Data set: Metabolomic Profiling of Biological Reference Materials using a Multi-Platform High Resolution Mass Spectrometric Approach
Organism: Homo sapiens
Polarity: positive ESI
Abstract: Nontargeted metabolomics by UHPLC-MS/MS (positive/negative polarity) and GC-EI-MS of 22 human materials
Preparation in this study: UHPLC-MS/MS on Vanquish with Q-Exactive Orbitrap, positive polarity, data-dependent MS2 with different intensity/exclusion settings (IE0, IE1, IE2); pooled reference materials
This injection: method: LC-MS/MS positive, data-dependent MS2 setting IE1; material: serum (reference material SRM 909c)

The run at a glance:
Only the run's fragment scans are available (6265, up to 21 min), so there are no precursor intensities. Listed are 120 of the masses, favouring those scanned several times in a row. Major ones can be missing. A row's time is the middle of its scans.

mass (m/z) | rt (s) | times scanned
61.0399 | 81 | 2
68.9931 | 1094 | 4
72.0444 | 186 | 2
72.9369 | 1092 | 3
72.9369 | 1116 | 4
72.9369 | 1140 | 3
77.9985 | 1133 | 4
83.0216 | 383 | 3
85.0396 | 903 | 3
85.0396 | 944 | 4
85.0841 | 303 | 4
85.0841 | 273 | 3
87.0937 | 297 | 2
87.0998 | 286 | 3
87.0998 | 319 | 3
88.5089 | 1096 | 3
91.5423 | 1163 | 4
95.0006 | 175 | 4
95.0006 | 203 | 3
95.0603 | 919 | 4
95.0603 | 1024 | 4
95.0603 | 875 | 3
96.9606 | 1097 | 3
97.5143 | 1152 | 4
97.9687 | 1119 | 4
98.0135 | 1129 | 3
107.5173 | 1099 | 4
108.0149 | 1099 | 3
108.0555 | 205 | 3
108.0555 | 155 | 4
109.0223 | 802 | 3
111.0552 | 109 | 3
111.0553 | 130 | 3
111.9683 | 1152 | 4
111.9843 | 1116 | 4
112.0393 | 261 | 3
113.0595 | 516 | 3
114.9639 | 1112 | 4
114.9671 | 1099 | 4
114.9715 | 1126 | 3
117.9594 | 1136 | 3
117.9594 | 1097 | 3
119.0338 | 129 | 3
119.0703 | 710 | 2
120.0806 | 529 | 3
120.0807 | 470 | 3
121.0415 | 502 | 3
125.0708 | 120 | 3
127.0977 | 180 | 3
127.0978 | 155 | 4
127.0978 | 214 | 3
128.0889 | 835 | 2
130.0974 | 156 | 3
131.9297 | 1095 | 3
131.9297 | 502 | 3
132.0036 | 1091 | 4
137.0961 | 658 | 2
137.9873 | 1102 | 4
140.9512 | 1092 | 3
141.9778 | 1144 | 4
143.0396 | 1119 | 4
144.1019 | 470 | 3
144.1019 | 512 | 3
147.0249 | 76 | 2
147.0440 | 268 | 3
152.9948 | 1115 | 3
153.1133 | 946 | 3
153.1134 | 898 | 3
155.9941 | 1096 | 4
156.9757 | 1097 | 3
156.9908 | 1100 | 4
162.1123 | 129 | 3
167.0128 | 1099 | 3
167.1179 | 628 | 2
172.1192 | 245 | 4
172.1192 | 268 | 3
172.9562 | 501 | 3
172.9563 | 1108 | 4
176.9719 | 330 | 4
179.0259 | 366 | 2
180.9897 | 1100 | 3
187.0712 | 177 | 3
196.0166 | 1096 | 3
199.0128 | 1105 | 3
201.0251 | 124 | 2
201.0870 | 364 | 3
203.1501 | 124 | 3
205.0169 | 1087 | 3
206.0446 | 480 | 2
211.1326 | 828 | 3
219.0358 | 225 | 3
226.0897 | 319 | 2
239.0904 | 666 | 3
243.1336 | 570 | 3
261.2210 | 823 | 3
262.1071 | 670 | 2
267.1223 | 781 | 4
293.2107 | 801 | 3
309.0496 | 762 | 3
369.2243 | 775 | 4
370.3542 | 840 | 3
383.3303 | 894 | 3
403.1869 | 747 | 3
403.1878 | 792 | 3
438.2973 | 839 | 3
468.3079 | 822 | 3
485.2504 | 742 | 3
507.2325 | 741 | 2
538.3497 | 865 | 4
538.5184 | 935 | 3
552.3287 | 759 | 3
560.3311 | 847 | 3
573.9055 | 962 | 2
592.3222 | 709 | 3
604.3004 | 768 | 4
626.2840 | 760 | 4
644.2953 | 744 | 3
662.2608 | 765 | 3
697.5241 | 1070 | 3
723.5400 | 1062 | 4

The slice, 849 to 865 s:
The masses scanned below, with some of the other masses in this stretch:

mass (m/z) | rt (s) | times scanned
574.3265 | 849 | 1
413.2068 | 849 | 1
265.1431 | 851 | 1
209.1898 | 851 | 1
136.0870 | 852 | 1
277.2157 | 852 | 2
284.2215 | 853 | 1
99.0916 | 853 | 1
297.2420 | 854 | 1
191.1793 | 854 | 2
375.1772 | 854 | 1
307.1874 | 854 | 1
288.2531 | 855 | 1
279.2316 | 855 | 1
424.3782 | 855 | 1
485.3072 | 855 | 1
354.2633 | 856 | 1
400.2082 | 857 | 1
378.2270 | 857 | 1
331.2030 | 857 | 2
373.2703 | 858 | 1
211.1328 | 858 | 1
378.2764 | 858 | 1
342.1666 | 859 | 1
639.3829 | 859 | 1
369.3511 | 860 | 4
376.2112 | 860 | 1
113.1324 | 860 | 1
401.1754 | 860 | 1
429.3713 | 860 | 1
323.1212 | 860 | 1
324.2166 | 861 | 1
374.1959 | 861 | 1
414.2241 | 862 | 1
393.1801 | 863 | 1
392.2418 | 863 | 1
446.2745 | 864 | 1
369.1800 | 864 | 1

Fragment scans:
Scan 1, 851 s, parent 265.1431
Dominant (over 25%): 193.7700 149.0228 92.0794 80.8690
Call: Ion formula C15H21O4+; adduct and structure open.

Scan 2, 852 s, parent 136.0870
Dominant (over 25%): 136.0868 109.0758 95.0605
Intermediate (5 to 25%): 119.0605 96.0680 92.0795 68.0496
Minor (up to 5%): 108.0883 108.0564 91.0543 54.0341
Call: Ion formula C7H10N3+; adduct and structure open. Confidence 1.00.
Peaks: 54.0341 C3H4N+; 68.0496 C4H6N+; 95.0605 C5H7N2+; 108.0564 C5H6N3+; 109.0758 C6H9N2+; 119.0605 C7H7N2+; 136.0868 C7H10N3+ precursor

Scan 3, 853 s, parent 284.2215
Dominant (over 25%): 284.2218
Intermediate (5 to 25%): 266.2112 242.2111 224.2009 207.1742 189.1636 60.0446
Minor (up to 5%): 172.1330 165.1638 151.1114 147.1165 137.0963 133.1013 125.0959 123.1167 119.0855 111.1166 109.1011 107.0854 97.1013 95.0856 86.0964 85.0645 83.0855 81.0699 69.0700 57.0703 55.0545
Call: Ion formula C16H30NO3+; adduct and structure open. Confidence 0.99.
Peaks: 55.0545 C4H7+; 57.0703 C4H9+; 60.0446 C2H6NO+; 69.0700 C5H9+; 81.0699 C6H9+; 83.0855 C6H11+; 85.0645 C5H9O+; 86.0964 C5H12N+; 95.0856 C7H11+; 97.1013 C7H13+; 107.0854 C8H11+; 109.1011 C8H13+; 111.1166 C8H15+; 119.0855 C9H11+; 123.1167 C9H15+; 125.0959 C8H13O+; 133.1013 C10H13+; 137.0963 C9H13O+; 147.1165 C11H15+; 151.1114 C10H15O+; 165.1638 C12H21+; 172.1330 C9H18NO2+; 189.1636 C14H21+; 207.1742 C14H23O+; 224.2009 C14H26NO+; 242.2111 C14H28NO2+; 266.2112 C16H28NO2+; 284.2218 C16H30NO3+ precursor

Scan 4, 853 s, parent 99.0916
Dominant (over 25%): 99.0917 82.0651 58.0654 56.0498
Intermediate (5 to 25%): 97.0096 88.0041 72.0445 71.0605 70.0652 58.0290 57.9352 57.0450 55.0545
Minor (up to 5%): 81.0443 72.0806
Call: Ion formula C5H11N2+; adduct and structure open. Confidence 1.00.
Peaks: 55.0545 C4H7+; 56.0498 C3H6N+; 57.0450 C2H5N2+; 58.0654 C3H8N+; 70.0652 C4H8N+; 71.0605 C3H7N2+; 72.0806 C4H10N+; 82.0651 C5H8N+; 99.0917 C5H11N2+ precursor

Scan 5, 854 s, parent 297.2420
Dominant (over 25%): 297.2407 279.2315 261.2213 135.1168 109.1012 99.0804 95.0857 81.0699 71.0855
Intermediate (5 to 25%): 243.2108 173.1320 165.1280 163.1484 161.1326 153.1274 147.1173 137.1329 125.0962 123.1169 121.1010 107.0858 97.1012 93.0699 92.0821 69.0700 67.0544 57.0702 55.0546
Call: Ion formula C18H33O3+; adduct and structure open. Confidence 1.00.
Peaks: 55.0546 C4H7+; 57.0702 C4H9+; 67.0544 C5H7+; 69.0700 C5H9+; 71.0855 C5H11+; 81.0699 C6H9+; 93.0699 C7H9+; 95.0857 C7H11+; 97.1012 C7H13+; 99.0804 C6H11O+; 107.0858 C8H11+; 109.1012 C8H13+; 121.1010 C9H13+; 123.1169 C9H15+; 125.0962 C8H13O+; 135.1168 C10H15+; 137.1329 C10H17+; 147.1173 C11H15+; 153.1274 C10H17O+; 161.1326 C12H17+; 163.1484 C12H19+; 165.1280 C11H17O+; 243.2108 C18H27+; 261.2213 C18H29O+; 279.2315 C18H31O2+; 297.2407 C18H33O3+ precursor

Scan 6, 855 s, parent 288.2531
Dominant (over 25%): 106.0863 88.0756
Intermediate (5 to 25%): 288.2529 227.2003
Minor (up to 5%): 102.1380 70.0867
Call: [M+H]+ of C16H33NO3: Lauryl diethanolamide, CCCCCCCCCCCC(=O)N(CCO)CCO, or an isomer much like it. Confidence 0.99.
Peaks: 88.0756 C4H10NO+; 106.0863 C4H12NO2+; 227.2003 C14H27O2+; 288.2529 C16H34NO3+ precursor
Ranked candidates for C16H33NO3 [M+H]+: 0.14 Lauryl diethanolamide, CCCCCCCCCCCC(=O)N(CCO)CCO; 0.86 not listed

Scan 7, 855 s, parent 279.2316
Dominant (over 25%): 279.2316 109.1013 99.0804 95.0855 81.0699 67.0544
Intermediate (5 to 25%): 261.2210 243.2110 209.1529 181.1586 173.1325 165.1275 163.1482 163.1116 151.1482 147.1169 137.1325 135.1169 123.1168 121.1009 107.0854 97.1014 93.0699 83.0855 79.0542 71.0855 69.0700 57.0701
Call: Ion formula C18H31O2+; adduct and structure open. Confidence 1.00. Likely class: Fatty Acyls.
Peaks: 57.0701 C4H9+; 67.0544 C5H7+; 69.0700 C5H9+; 71.0855 C5H11+; 79.0542 C6H7+; 81.0699 C6H9+; 83.0855 C6H11+; 93.0699 C7H9+; 95.0855 C7H11+; 97.1014 C7H13+; 99.0804 C6H11O+; 107.0854 C8H11+; 109.1013 C8H13+; 121.1009 C9H13+; 123.1168 C9H15+; 135.1169 C10H15+; 137.1325 C10H17+; 147.1169 C11H15+; 151.1482 C11H19+; 163.1116 C11H15O+; 163.1482 C12H19+; 165.1275 C11H17O+; 181.1586 C12H21O+; 209.1529 C13H21O2+; 243.2110 C18H27+; 261.2210 C18H29O+; 279.2316 C18H31O2+ precursor

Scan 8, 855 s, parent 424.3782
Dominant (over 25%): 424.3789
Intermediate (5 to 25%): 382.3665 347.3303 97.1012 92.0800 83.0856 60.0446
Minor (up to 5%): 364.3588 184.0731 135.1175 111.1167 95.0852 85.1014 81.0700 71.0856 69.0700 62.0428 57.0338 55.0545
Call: Ion formula C26H50NO3+; adduct and structure open. Confidence 0.94.
Peaks: 55.0545 C4H7+; 57.0338 C3H5O+; 60.0446 C2H6NO+; 69.0700 C5H9+; 71.0856 C5H11+; 81.0700 C6H9+; 83.0856 C6H11+; 85.1014 C6H13+; 95.0852 C7H11+; 97.1012 C7H13+; 111.1167 C8H15+; 135.1175 C10H15+; 347.3303 C24H43O+; 382.3665 C24H48NO2+; 424.3789 C26H50NO3+ precursor

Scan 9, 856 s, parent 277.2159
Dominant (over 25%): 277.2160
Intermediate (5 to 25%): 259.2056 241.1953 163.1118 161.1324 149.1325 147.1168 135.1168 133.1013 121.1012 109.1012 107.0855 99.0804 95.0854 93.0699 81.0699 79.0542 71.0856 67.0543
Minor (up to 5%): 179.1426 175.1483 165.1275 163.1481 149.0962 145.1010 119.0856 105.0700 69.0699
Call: Ion formula C18H29O2+; adduct and structure open. Confidence 1.00. Likely class: Fatty Acyls.
Peaks: 67.0543 C5H7+; 69.0699 C5H9+; 71.0856 C5H11+; 79.0542 C6H7+; 81.0699 C6H9+; 93.0699 C7H9+; 95.0854 C7H11+; 99.0804 C6H11O+; 105.0700 C8H9+; 107.0855 C8H11+; 109.1012 C8H13+; 119.0856 C9H11+; 121.1012 C9H13+; 133.1013 C10H13+; 135.1168 C10H15+; 145.1010 C11H13+; 147.1168 C11H15+; 149.0962 C10H13O+; 149.1325 C11H17+; 161.1324 C12H17+; 163.1118 C11H15O+; 163.1481 C12H19+; 165.1275 C11H17O+; 175.1483 C13H19+; 179.1426 C12H19O+; 241.1953 C18H25+; 259.2056 C18H27O+; 277.2160 C18H29O2+ precursor

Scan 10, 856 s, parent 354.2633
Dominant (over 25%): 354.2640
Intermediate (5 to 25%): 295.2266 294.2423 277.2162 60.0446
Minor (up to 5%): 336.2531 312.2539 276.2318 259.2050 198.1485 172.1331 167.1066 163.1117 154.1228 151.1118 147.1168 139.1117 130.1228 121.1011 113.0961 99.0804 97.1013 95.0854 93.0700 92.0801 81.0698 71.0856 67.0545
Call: Ion formula C20H36NO4+; adduct and structure open. Confidence 0.99.
Peaks: 60.0446 C2H6NO+; 67.0545 C5H7+; 71.0856 C5H11+; 81.0698 C6H9+; 93.0700 C7H9+; 95.0854 C7H11+; 97.1013 C7H13+; 99.0804 C6H11O+; 113.0961 C7H13O+; 121.1011 C9H13+; 130.1228 C7H16NO+; 139.1117 C9H15O+; 147.1168 C11H15+; 151.1118 C10H15O+; 154.1228 C9H16NO+; 163.1117 C11H15O+; 167.1066 C10H15O2+; 172.1331 C9H18NO2+; 198.1485 C11H20NO2+; 259.2050 C18H27O+; 276.2318 C18H30NO+; 277.2162 C18H29O2+; 294.2423 C18H32NO2+; 295.2266 C18H31O3+; 312.2539 C18H34NO3+; 336.2531 C20H34NO3+; 354.2640 C20H36NO4+ precursor

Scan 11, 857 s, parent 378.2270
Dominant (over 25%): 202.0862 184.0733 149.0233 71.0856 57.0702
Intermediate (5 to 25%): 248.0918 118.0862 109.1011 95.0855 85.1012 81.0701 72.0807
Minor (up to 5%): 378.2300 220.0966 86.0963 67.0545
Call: Formula candidates: C21H32NO5+, score 0.88. Assuming C21H32NO5+: assigned product ions: 248.0918 C13H14NO4+, 202.0862 C12H12NO2+, 149.0233 C8H5O3+, 109.1011 C8H13+, 95.0855 C7H11+, 85.1012 C6H13+, 81.0701 C6H9+, 71.0856 C5H11+, 57.0702 C4H9+. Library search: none.

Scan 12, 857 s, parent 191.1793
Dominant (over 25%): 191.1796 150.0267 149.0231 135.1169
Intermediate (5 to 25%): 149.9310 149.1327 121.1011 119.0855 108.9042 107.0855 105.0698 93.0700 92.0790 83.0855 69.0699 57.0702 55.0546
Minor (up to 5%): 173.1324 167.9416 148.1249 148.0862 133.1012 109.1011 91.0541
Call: Ion formula C14H23+; adduct and structure open. A better scan would help confirm this. Confidence 0.98.
Peaks: 55.0546 C4H7+; 57.0702 C4H9+; 69.0699 C5H9+; 83.0855 C6H11+; 93.0700 C7H9+; 105.0698 C8H9+; 107.0855 C8H11+; 109.1011 C8H13+; 119.0855 C9H11+; 121.1011 C9H13+; 135.1169 C10H15+; 149.1327 C11H17+; 191.1796 C14H23+ precursor
Ranked candidates for C14H24O [M+H-H2O]+: 0.08 CC(C)=CC1(O)C2(C)CCC(C2)C1(C)C; 0.04 2-methyl-4-(2,6,6-trimethylcyclohexen-1-yl)but-3-en-2-ol, CC1=C(C=CC(C)(C)O)C(C)(C)CCC1; 0.03 1,2,3,3,5,6-hexamethylbicyclo[2.2.2]oct-5-en-2-ol, CC1=C(C)C2(C)CCC1C(C)(C)C2(C)O; 0.85 not listed

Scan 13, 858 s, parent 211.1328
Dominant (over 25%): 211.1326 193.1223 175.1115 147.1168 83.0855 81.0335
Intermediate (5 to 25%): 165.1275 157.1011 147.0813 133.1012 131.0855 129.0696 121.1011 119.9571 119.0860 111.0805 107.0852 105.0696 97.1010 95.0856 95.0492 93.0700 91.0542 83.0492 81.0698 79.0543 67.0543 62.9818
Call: Ion formula C12H19O3+; adduct and structure open. Confidence 1.00.
Peaks: 67.0543 C5H7+; 79.0543 C6H7+; 81.0335 C5H5O+; 81.0698 C6H9+; 83.0492 C5H7O+; 83.0855 C6H11+; 91.0542 C7H7+; 93.0700 C7H9+; 95.0492 C6H7O+; 95.0856 C7H11+; 97.1010 C7H13+; 105.0696 C8H9+; 107.0852 C8H11+; 111.0805 C7H11O+; 119.0860 C9H11+; 121.1011 C9H13+; 129.0696 C10H9+; 131.0855 C10H11+; 133.1012 C10H13+; 147.0813 C10H11O+; 147.1168 C11H15+; 157.1011 C12H13+; 165.1275 C11H17O+; 175.1115 C12H15O+; 193.1223 C12H17O2+; 211.1326 C12H19O3+ precursor

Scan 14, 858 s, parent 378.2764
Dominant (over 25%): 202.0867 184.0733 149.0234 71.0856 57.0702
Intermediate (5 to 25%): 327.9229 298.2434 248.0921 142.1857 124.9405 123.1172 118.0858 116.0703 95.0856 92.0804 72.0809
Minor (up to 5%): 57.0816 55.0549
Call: Fragments with one fitting formula: 123.1172 C9H15+, 118.0858 C5H12NO2+, 116.0703 C5H10NO2+, 95.0856 C7H11+, 72.0809 C4H10N+, 71.0856 C5H11+, 57.0702 C4H9+. Formula candidates: C19H41NO4P+, score 0.37. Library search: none.

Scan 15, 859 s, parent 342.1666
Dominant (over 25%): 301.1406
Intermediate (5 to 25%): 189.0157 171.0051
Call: Tentative composition C18H25NNaO4+. Another ion of the same compound would help confirm this. Confidence 0.51.
Peaks: 189.0157 C8H6NaO4+; 301.1406 C16H22NaO4+

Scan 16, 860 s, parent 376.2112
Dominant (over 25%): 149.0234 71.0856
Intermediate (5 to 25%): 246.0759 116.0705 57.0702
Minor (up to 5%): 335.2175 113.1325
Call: Tentative composition C21H30NO5+. Confidence 0.90.
Peaks: 57.0702 C4H9+; 71.0856 C5H11+; 116.0705 C5H10NO2+; 149.0234 C8H5O3+; 246.0759 C13H12NO4+

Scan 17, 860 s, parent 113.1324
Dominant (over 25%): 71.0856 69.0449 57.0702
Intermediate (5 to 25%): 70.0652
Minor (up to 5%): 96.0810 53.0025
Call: Ion formula C8H17+; adduct and structure open. Confidence 0.98.
Peaks: 57.0702 C4H9+; 71.0856 C5H11+

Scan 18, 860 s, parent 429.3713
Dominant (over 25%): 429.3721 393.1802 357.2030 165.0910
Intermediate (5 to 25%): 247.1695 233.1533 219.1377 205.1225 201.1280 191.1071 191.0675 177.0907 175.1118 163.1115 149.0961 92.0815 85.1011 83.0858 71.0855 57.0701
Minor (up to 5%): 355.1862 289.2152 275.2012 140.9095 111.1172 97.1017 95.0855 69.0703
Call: Ion formula C29H49O2+; adduct and structure open. Confidence 0.99. Likely class: Prenol lipids.
Peaks: 57.0701 C4H9+; 71.0855 C5H11+; 83.0858 C6H11+; 85.1011 C6H13+; 95.0855 C7H11+; 97.1017 C7H13+; 149.0961 C10H13O+; 163.1115 C11H15O+; 165.0910 C10H13O2+; 175.1118 C12H15O+; 177.0907 C11H13O2+; 191.1071 C12H15O2+; 201.1280 C14H17O+; 205.1225 C13H17O2+; 219.1377 C14H19O2+; 233.1533 C15H21O2+; 247.1695 C16H23O2+; 275.2012 C18H27O2+; 429.3721 C29H49O2+ precursor
Ranked candidates: 0.12 Cc1c(C)c2c(c(C)c1O)C=CC(C)(CCCC(C)CCCC(C)CCCC(C)C)O2 as [M+H]+; 0.09 Tocopherylquinone, CC1=C(C)C(=O)C(CCC(C)(O)CCCC(C)CCCC(C)CCCC(C)C)=C(C)C1=O as [M+H-H2O]+; 0.04 Cc1c(C)c2c(c(C)c1O)CCC(C)(CCCC(C)CCCC(C)CCCC(C)(C)O)O2 as [M+H-H2O]+; 0.03 13-hydroxy-alpha-tocopherol, Cc1c(C)c2c(c(C)c1O)CCC(C)(CCCC(C)CCCC(C)CCCC(C)CO)O2 as [M+H-H2O]+; 0.72 not listed

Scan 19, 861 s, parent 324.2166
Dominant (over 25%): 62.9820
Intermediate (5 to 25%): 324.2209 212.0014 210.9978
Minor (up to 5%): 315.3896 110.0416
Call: Tentative composition C18H30NO4+.

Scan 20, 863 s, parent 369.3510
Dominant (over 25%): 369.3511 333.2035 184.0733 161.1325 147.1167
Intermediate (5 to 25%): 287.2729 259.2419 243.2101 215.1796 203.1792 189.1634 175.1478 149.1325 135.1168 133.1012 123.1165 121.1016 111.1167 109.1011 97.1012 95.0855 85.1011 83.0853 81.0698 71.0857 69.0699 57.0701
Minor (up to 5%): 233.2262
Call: Fragments with one fitting formula: 161.1325 C12H17+, 149.1325 C11H17+, 147.1167 C11H15+, 135.1168 C10H15+, 133.1012 C10H13+, 123.1165 C9H15+, 121.1016 C9H13+, 111.1167 C8H15+, 109.1011 C8H13+, 97.1012 C7H13+, 95.0855 C7H11+, 85.1011 C6H13+, 83.0853 C6H11+, 81.0698 C6H9+, 71.0857 C5H11+, 69.0699 C5H9+, 57.0701 C4H9+. No formula scored well. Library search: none.

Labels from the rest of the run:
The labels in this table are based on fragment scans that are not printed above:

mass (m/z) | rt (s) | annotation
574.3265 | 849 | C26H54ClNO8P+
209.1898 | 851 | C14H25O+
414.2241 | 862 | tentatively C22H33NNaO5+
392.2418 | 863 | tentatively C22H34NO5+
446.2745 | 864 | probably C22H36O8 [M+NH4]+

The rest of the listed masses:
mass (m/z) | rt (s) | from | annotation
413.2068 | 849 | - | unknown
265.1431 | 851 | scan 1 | probably C15H21O4+
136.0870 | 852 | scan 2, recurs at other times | C7H10N3+ (perhaps background, or a peak's tail)
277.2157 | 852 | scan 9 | C18H29O2+
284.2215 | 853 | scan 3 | C16H30NO3+
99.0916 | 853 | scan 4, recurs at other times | C5H11N2+ (perhaps background, or a peak's tail)
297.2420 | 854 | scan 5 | C18H33O3+
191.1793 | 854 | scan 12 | probably C14H23+
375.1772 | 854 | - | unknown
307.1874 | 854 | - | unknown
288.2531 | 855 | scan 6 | Lauryl diethanolamide or an isomer, C16H33NO3 [M+H]+, usually a lab contaminant
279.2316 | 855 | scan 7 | C18H31O2+
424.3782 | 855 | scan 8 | C26H50NO3+
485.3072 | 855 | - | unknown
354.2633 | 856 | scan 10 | C20H36NO4+
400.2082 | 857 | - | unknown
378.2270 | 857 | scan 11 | unknown
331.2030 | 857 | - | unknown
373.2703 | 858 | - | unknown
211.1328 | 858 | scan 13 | C12H19O3+
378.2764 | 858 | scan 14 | unknown
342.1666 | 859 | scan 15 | tentatively C18H25NNaO4+
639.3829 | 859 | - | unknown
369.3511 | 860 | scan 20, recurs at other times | unknown (perhaps background, or a peak's tail)
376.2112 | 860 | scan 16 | tentatively C21H30NO5+
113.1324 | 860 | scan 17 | C8H17+
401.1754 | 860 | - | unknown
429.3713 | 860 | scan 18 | C29H49O2+
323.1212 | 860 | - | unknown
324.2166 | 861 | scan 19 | tentatively C18H30NO4+
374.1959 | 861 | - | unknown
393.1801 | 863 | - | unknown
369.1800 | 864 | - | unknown